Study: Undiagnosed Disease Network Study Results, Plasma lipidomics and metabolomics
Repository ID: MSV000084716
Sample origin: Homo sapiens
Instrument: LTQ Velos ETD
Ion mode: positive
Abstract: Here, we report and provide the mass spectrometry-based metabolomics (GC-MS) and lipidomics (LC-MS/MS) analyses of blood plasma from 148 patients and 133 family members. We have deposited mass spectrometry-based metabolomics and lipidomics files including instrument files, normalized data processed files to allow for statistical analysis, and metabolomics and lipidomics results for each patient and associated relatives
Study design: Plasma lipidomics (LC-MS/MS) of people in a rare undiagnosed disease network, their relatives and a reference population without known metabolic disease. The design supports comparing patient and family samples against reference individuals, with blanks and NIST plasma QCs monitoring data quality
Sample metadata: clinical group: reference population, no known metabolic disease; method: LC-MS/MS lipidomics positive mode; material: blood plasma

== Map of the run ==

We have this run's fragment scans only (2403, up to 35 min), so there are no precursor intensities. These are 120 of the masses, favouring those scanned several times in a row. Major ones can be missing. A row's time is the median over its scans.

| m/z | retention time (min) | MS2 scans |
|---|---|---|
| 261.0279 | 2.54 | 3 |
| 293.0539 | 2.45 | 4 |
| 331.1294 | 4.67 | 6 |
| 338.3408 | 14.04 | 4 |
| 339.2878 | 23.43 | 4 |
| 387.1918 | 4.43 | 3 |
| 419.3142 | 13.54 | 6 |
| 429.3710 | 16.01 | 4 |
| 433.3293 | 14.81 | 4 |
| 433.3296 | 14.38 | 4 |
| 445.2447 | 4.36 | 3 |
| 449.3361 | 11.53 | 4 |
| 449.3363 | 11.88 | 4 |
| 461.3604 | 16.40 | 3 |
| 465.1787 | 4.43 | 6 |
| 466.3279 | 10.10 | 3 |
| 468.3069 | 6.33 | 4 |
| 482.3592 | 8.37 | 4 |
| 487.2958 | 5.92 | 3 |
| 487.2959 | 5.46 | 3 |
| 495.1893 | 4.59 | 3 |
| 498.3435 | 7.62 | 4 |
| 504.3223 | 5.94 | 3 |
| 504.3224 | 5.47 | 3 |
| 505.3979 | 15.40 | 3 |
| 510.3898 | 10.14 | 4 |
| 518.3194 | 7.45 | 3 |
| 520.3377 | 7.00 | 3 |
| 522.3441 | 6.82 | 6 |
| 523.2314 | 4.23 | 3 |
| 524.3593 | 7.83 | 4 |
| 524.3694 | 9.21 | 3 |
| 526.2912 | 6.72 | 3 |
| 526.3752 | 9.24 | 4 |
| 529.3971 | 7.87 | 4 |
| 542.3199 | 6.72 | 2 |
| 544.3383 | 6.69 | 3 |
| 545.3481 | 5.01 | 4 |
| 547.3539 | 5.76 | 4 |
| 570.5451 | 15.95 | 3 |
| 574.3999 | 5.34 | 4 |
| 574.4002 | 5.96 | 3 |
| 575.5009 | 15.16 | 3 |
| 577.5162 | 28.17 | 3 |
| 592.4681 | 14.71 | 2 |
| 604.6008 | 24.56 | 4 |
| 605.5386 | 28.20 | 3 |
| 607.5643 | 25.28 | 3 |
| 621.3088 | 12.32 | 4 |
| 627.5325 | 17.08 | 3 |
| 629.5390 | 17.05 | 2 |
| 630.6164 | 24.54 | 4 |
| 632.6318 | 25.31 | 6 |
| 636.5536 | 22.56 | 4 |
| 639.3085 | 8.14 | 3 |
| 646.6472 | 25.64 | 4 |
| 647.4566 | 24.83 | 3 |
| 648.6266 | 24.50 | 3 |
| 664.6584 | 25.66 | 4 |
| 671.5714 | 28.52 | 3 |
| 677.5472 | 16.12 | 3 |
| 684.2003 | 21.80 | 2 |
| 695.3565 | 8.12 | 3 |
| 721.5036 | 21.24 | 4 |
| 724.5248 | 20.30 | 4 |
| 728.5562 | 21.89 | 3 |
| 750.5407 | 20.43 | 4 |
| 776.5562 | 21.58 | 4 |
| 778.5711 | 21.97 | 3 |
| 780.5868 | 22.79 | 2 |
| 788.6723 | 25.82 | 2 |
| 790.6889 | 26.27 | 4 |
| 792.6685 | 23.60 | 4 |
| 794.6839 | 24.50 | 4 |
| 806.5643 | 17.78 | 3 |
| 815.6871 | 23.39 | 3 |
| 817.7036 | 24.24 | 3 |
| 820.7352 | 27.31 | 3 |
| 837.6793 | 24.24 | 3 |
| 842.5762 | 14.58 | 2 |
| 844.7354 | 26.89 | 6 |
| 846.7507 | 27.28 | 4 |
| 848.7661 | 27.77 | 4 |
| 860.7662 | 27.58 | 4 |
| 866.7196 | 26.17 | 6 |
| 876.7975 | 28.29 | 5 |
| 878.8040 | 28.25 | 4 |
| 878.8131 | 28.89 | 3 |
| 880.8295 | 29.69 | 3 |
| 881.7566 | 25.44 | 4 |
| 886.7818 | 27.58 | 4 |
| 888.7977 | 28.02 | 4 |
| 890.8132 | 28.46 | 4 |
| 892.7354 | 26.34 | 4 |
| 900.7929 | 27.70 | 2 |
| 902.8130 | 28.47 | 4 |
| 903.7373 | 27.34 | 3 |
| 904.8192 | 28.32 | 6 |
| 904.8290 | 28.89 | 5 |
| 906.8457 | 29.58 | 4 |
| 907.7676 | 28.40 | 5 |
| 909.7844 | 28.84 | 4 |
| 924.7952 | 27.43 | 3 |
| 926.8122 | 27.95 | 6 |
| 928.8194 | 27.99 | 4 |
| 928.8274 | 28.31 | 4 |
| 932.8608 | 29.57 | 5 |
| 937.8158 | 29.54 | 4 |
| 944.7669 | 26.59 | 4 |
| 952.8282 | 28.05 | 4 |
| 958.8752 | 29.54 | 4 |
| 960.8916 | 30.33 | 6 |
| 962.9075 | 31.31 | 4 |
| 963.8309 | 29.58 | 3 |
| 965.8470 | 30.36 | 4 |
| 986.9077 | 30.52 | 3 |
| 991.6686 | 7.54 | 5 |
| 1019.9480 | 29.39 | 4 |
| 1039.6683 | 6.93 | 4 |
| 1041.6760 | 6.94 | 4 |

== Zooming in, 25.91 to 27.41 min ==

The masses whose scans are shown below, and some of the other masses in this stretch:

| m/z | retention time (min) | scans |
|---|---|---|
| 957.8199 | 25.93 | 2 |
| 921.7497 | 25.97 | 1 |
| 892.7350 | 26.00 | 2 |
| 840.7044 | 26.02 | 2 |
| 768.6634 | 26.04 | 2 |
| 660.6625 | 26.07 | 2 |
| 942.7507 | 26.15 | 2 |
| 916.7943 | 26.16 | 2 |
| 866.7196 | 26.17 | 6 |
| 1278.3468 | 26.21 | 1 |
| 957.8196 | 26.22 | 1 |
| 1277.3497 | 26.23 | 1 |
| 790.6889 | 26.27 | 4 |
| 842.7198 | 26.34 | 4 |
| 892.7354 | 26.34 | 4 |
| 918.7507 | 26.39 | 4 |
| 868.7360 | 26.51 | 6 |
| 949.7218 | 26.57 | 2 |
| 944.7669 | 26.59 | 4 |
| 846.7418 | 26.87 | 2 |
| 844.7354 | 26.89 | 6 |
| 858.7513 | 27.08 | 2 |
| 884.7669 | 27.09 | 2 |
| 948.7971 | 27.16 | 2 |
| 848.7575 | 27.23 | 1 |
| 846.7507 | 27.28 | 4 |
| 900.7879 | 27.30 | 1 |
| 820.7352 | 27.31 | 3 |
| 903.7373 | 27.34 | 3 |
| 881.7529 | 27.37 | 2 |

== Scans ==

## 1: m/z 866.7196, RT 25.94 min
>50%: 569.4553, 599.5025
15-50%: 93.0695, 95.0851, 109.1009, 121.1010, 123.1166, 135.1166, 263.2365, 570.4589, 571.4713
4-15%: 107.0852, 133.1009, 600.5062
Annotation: Level 3: TG 52:7 | C55H92O6 | [M+NH4]+. Sum composition; the individual chains are not resolved.
Assigned peaks:
m/z 599.5025 C39H67O4+
m/z 571.4713 C37H63O4+
m/z 569.4553 C37H61O4+
m/z 263.2365 C18H31O+
m/z 135.1166 C10H15+
m/z 133.1009 C10H13+
m/z 123.1166 C9H15+
m/z 121.1010 C9H13+
m/z 109.1009 C8H13+
m/z 107.0852 C8H11+
m/z 95.0851 C7H11+
m/z 93.0695 C7H9+

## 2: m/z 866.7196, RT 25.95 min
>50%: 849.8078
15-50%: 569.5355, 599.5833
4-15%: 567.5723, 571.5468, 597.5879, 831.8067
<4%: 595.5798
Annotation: The ion is C55H96NO6+. This scan alone may not settle the call. Some main peaks are unassigned, so the spectrum may be mixed.

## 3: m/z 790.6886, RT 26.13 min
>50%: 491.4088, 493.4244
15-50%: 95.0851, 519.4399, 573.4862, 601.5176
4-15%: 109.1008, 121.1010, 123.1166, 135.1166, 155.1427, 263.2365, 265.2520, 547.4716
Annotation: [M+NH4]+ of TG 46:3, C49H88O6 (rule-based lipid annotation).
Assigned peaks:
m/z 601.5176 C39H69O4+ (C10H23NO2 lost)
m/z 573.4862 C37H65O4+
m/z 547.4716 C35H63O4+
m/z 519.4399 C33H59O4+
m/z 493.4244 C31H57O4+
m/z 491.4088 C31H55O4+
m/z 265.2520 C18H33O+
m/z 263.2365 C18H31O+
m/z 155.1427 C10H19O+
m/z 135.1166 C10H15+
m/z 123.1166 C9H15+
m/z 121.1010 C9H13+
m/z 109.1008 C8H13+
m/z 95.0851 C7H11+

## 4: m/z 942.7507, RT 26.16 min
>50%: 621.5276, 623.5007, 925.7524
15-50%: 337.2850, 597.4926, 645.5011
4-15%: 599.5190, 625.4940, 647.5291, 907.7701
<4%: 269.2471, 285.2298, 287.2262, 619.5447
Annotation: Best ion formula, uncertain: C61H100NO6+. Confidence 0.85. Class: Glycerolipids. This scan alone may not settle the call.
Assigned peaks:
m/z 925.7524 C61H99NO5+•
m/z 625.4940 C44H65O2+
m/z 623.5007 C41H67O4+
m/z 621.5276 C45H67N+•
m/z 599.5190 C43H67O+

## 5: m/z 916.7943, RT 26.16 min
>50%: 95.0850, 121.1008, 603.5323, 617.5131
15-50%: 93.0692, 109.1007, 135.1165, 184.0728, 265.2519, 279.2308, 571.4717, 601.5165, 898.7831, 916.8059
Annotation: Precursor ion composition C57H106NO7+; no structure assigned.
Assigned peaks:
m/z 898.7831 C57H104NO6+ (H2O lost)
m/z 617.5131 C39H69O5+
m/z 603.5323 C39H71O4+
m/z 601.5165 C39H69O4+
m/z 571.4717 C37H63O4+
m/z 279.2308 C18H31O2+
m/z 265.2519 C18H33O+
m/z 135.1165 C10H15+
m/z 121.1008 C9H13+
m/z 109.1007 C8H13+
m/z 95.0850 C7H11+
m/z 93.0692 C7H9+

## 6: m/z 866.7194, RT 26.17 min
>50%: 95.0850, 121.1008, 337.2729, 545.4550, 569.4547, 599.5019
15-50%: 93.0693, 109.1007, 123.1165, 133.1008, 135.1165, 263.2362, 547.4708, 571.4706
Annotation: Level 3: TG 52:7 | C55H92O6 | [M+NH4]+.
Assigned peaks:
m/z 599.5019 C39H67O4+
m/z 571.4706 C37H63O4+
m/z 569.4547 C37H61O4+
m/z 547.4708 C35H63O4+
m/z 545.4550 C35H61O4+
m/z 337.2729 C21H37O3+
m/z 263.2362 C18H31O+
m/z 135.1165 C10H15+
m/z 133.1008 C10H13+
m/z 123.1165 C9H15+
m/z 121.1008 C9H13+
m/z 109.1007 C8H13+
m/z 95.0850 C7H11+
m/z 93.0693 C7H9+

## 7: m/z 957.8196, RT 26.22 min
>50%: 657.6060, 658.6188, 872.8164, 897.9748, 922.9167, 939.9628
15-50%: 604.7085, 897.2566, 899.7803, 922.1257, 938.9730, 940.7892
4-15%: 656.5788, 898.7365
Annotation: The ion is C59H109N2O7+. This ion alone may not settle the call.

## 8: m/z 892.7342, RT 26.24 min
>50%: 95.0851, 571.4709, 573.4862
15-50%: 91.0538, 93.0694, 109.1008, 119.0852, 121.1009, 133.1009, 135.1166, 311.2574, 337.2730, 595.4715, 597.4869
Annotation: Level 3: TG 54:8 | C57H94O6 | [M+NH4]+.
Assigned peaks:
m/z 597.4869 C39H65O4+
m/z 595.4715 C39H63O4+
m/z 573.4862 C37H65O4+
m/z 571.4709 C37H63O4+
m/z 337.2730 C21H37O3+
m/z 311.2574 C19H35O3+
m/z 135.1166 C10H15+
m/z 133.1009 C10H13+
m/z 121.1009 C9H13+
m/z 119.0852 C9H11+
m/z 109.1008 C8H13+
m/z 95.0851 C7H11+
m/z 93.0694 C7H9+
m/z 91.0538 C7H7+

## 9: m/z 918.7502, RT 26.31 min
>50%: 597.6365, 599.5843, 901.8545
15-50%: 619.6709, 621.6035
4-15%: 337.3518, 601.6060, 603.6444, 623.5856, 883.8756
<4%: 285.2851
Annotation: Best ion formula, uncertain: C59H100NO6+. This scan alone may not settle the call.

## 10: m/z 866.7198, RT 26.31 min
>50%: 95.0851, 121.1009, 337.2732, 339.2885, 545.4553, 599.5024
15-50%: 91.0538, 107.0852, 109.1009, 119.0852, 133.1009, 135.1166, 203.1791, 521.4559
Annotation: triacylglycerol; TG 52:7; C55H92O6; [M+NH4]+. Only the total of carbons and double bonds is known.
Assigned peaks:
m/z 599.5024 C39H67O4+
m/z 545.4553 C35H61O4+
m/z 521.4559 C33H61O4+
m/z 339.2885 C21H39O3+
m/z 337.2732 C21H37O3+
m/z 203.1791 C15H23+
m/z 135.1166 C10H15+
m/z 133.1009 C10H13+
m/z 121.1009 C9H13+
m/z 119.0852 C9H11+
m/z 109.1009 C8H13+
m/z 107.0852 C8H11+
m/z 95.0851 C7H11+
m/z 91.0538 C7H7+

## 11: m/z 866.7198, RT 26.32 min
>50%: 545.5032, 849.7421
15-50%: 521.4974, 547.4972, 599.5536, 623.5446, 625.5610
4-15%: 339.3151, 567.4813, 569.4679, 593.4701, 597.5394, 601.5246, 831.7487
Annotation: Best ion formula, uncertain: C55H96NO6+.

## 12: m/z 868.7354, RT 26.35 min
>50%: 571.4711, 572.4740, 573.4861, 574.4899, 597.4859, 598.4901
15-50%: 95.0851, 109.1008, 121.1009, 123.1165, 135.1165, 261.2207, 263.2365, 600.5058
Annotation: Level 3: TG 52:6 | C55H94O6 | [M+NH4]+.
Assigned peaks:
m/z 597.4859 C39H65O4+
m/z 573.4861 C37H65O4+
m/z 571.4711 C37H63O4+
m/z 263.2365 C18H31O+
m/z 261.2207 C18H29O+
m/z 135.1165 C10H15+
m/z 123.1165 C9H15+
m/z 121.1009 C9H13+
m/z 109.1008 C8H13+
m/z 95.0851 C7H11+

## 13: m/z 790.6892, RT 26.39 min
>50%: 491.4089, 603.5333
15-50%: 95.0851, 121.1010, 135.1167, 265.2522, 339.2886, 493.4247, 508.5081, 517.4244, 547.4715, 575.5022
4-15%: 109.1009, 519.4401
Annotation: The ion is C49H92NO6+. Confidence 1.00. Class: Glycerolipids.
Assigned peaks:
m/z 603.5333 C39H71O4+ (C10H21NO2 lost)
m/z 575.5022 C37H67O4+
m/z 547.4715 C35H63O4+
m/z 519.4401 C33H59O4+
m/z 517.4244 C33H57O4+
m/z 508.5081 C33H66NO2+
m/z 493.4247 C31H57O4+
m/z 491.4089 C31H55O4+
m/z 339.2886 C21H39O3+
m/z 265.2522 C18H33O+
m/z 135.1167 C10H15+
m/z 121.1010 C9H13+
m/z 109.1009 C8H13+
m/z 95.0851 C7H11+

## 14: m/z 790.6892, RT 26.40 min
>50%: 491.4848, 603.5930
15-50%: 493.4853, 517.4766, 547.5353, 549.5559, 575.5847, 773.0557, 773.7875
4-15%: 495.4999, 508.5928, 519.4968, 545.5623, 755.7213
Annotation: Best ion formula, uncertain: C49H92NO6+.

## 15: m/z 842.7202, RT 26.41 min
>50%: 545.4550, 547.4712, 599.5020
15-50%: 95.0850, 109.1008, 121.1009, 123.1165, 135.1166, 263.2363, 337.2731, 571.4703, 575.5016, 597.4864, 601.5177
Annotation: triacylglycerol; TG 50:5; C53H92O6; [M+NH4]+.
Assigned peaks:
m/z 601.5177 C39H69O4+
m/z 599.5020 C39H67O4+
m/z 597.4864 C39H65O4+
m/z 575.5016 C37H67O4+
m/z 571.4703 C37H63O4+
m/z 547.4712 C35H63O4+
m/z 545.4550 C35H61O4+
m/z 337.2731 C21H37O3+
m/z 263.2363 C18H31O+
m/z 135.1166 C10H15+
m/z 123.1165 C9H15+
m/z 121.1009 C9H13+
m/z 109.1008 C8H13+
m/z 95.0850 C7H11+

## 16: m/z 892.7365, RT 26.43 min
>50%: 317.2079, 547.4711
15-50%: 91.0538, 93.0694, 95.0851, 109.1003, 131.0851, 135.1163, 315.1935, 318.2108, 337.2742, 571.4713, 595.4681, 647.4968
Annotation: triacylglycerol; TG 54:8; C57H94O6; [M+NH4]+.
Assigned peaks:
m/z 595.4681 C39H63O4+
m/z 571.4713 C37H63O4+
m/z 547.4711 C35H63O4+
m/z 337.2742 C21H37O3+
m/z 315.1935 C20H27O3+
m/z 135.1163 C10H15+
m/z 131.0851 C10H11+
m/z 109.1003 C8H13+
m/z 95.0851 C7H11+
m/z 93.0694 C7H9+
m/z 91.0538 C7H7+

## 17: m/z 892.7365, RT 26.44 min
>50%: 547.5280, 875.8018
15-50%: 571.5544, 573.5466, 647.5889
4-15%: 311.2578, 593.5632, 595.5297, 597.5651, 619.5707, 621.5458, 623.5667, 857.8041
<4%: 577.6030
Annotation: The ion is C57H98NO6+. This scan alone may not settle the call.

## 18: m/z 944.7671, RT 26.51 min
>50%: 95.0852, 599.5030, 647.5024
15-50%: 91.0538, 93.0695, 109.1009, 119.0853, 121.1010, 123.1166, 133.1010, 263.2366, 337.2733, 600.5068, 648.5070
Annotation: Lipid: TG 58:10 (C61H98O6, [M+NH4]+). Only the total of carbons and double bonds is known.
Assigned peaks:
m/z 647.5024 C43H67O4+
m/z 599.5030 C39H67O4+
m/z 337.2733 C21H37O3+
m/z 263.2366 C18H31O+
m/z 133.1010 C10H13+
m/z 123.1166 C9H15+
m/z 121.1010 C9H13+
m/z 119.0853 C9H11+
m/z 109.1009 C8H13+
m/z 95.0852 C7H11+
m/z 93.0695 C7H9+
m/z 91.0538 C7H7+

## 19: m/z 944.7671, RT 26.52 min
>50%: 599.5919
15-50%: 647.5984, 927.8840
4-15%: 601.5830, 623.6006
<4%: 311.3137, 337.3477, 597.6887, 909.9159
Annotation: Best ion formula, uncertain: C61H102NO6+. This scan alone may not settle the call.

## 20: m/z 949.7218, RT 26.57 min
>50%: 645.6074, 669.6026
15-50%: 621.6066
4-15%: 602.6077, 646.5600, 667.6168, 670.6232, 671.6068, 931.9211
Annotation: Appears at about the same time as scan 18, and the two masses fit one molecule, C61H98O6, as [M+NH4]+ there and [M+Na]+ here. That would make the ion C61H98NaO6+.

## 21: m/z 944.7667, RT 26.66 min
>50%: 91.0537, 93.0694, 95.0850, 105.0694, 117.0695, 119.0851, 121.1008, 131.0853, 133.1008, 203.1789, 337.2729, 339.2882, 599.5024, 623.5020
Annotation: Lipid: TG 58:10 (C61H98O6, [M+NH4]+). Sum composition; the individual chains are not resolved.
Assigned peaks:
m/z 623.5020 C41H67O4+
m/z 599.5024 C39H67O4+
m/z 339.2882 C21H39O3+
m/z 337.2729 C21H37O3+
m/z 203.1789 C15H23+
m/z 133.1008 C10H13+
m/z 131.0853 C10H11+
m/z 121.1008 C9H13+
m/z 119.0851 C9H11+
m/z 117.0695 C9H9+
m/z 105.0694 C8H9+
m/z 95.0850 C7H11+
m/z 93.0694 C7H9+
m/z 91.0537 C7H7+

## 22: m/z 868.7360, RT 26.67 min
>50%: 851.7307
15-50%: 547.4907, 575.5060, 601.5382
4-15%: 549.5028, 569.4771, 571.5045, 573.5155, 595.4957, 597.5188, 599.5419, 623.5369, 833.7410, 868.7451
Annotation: The ion is C55H98NO6+. Confidence 0.97. Class: Glycerolipids. This scan alone may not settle the call.
Assigned peaks:
m/z 868.7451 C55H98NO6+ precursor
m/z 851.7307 C55H97NO5+•
m/z 623.5369 C42H71O3+
m/z 601.5382 C36H73O6+
m/z 575.5060 C40H65NO+•
m/z 569.4771 C34H65O6+
m/z 549.5028 C39H65O+
m/z 547.4907 C32H67O6+

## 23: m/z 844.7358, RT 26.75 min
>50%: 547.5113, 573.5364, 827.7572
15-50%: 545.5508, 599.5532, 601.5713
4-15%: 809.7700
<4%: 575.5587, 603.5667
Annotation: The ion is C53H98NO6+. This scan alone may not settle the call.

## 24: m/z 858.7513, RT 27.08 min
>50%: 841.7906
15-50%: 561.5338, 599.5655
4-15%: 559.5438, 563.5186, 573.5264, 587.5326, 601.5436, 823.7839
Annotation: The ion is C54H100NO6+. This scan alone may not settle the call. Some main peaks are unassigned, so the spectrum may be mixed.

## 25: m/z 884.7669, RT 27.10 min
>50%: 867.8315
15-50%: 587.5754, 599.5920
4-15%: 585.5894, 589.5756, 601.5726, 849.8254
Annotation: Best ion formula, uncertain: C56H102NO6+. Some main peaks are unassigned, so the spectrum may be mixed.

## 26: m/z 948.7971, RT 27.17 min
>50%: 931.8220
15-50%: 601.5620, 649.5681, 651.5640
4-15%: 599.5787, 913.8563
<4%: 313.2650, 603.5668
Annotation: The ion is C61H106NO6+. This scan alone may not settle the call. Some main peaks are unassigned, so the spectrum may be mixed.

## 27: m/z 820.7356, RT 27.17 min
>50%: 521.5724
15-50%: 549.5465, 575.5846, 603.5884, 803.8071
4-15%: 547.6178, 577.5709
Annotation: Best ion formula, uncertain: C51H98NO6+.

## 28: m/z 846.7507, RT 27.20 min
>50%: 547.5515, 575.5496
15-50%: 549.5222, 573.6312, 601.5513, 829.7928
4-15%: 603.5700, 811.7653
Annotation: The ion is C53H100NO6+. This scan alone may not settle the call.

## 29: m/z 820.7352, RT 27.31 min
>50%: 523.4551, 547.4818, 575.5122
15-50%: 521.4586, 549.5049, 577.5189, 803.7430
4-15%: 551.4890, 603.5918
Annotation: The ion is C51H98NO6+.

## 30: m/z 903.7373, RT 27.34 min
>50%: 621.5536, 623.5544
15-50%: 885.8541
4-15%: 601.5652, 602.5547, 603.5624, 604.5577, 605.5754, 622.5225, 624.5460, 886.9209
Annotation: The ion is C57H100NaO6+. This scan alone may not settle the call.

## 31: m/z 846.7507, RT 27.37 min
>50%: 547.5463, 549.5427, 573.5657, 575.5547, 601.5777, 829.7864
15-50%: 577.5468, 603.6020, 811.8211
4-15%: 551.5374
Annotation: The ion is C53H100NO6+. This scan alone may not settle the call.

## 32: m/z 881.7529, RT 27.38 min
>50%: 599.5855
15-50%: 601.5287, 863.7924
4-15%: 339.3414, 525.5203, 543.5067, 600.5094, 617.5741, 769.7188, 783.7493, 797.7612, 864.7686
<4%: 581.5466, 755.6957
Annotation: The ion is C57H101O6+. This scan alone may not settle the call. Some main peaks are unassigned, so the spectrum may be mixed.

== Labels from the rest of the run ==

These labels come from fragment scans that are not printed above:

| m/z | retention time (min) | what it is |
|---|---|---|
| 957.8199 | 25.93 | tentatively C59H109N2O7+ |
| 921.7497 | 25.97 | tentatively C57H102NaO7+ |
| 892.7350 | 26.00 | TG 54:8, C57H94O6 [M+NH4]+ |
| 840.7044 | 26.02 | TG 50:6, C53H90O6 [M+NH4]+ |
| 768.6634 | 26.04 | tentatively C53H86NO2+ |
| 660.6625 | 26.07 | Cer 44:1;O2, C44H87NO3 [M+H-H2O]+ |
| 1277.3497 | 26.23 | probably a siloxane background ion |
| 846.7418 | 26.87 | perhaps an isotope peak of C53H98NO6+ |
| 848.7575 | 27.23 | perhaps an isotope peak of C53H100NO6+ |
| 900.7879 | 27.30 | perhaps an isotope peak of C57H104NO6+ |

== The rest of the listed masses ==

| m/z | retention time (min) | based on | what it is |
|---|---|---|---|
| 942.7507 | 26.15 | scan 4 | tentatively C61H100NO6+ |
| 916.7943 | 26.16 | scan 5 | C57H106NO7+ |
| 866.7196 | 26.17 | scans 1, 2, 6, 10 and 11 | TG 52:7, C55H92O6 [M+NH4]+ |
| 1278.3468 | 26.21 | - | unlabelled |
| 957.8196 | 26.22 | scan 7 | probably C59H109N2O7+ |
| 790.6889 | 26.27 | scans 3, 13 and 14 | TG 46:3, C49H88O6 [M+NH4]+ |
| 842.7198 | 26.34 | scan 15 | TG 50:5, C53H92O6 [M+NH4]+ |
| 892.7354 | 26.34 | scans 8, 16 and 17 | TG 54:8, C57H94O6 [M+NH4]+ |
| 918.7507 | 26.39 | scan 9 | tentatively C59H100NO6+ |
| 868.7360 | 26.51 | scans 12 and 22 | TG 52:6, C55H94O6 [M+NH4]+ |
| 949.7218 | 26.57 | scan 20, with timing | probably [M+Na]+ of the molecule that gives 944.7669 (TG 58:10) |
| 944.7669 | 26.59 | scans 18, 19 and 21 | TG 58:10, C61H98O6 [M+NH4]+ |
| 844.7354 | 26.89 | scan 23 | probably C53H98NO6+ |
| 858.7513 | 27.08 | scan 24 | probably C54H100NO6+ (the spectrum may be mixed) |
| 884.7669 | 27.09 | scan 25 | tentatively C56H102NO6+ (the spectrum may be mixed) |
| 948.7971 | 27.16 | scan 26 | probably C61H106NO6+ (the spectrum may be mixed) |
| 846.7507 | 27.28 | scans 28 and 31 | probably C53H100NO6+ |
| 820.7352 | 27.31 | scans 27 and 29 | tentatively C51H98NO6+ |
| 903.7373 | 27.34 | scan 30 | probably C57H100NaO6+ |
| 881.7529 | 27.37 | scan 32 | probably C57H101O6+ (the spectrum may be mixed) |

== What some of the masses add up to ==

- At 26.59 min, 2 masses probably come from one molecule, TG 58:10 (C61H98O6): 944.7669 [M+NH4]+ and 949.7218 [M+Na]+.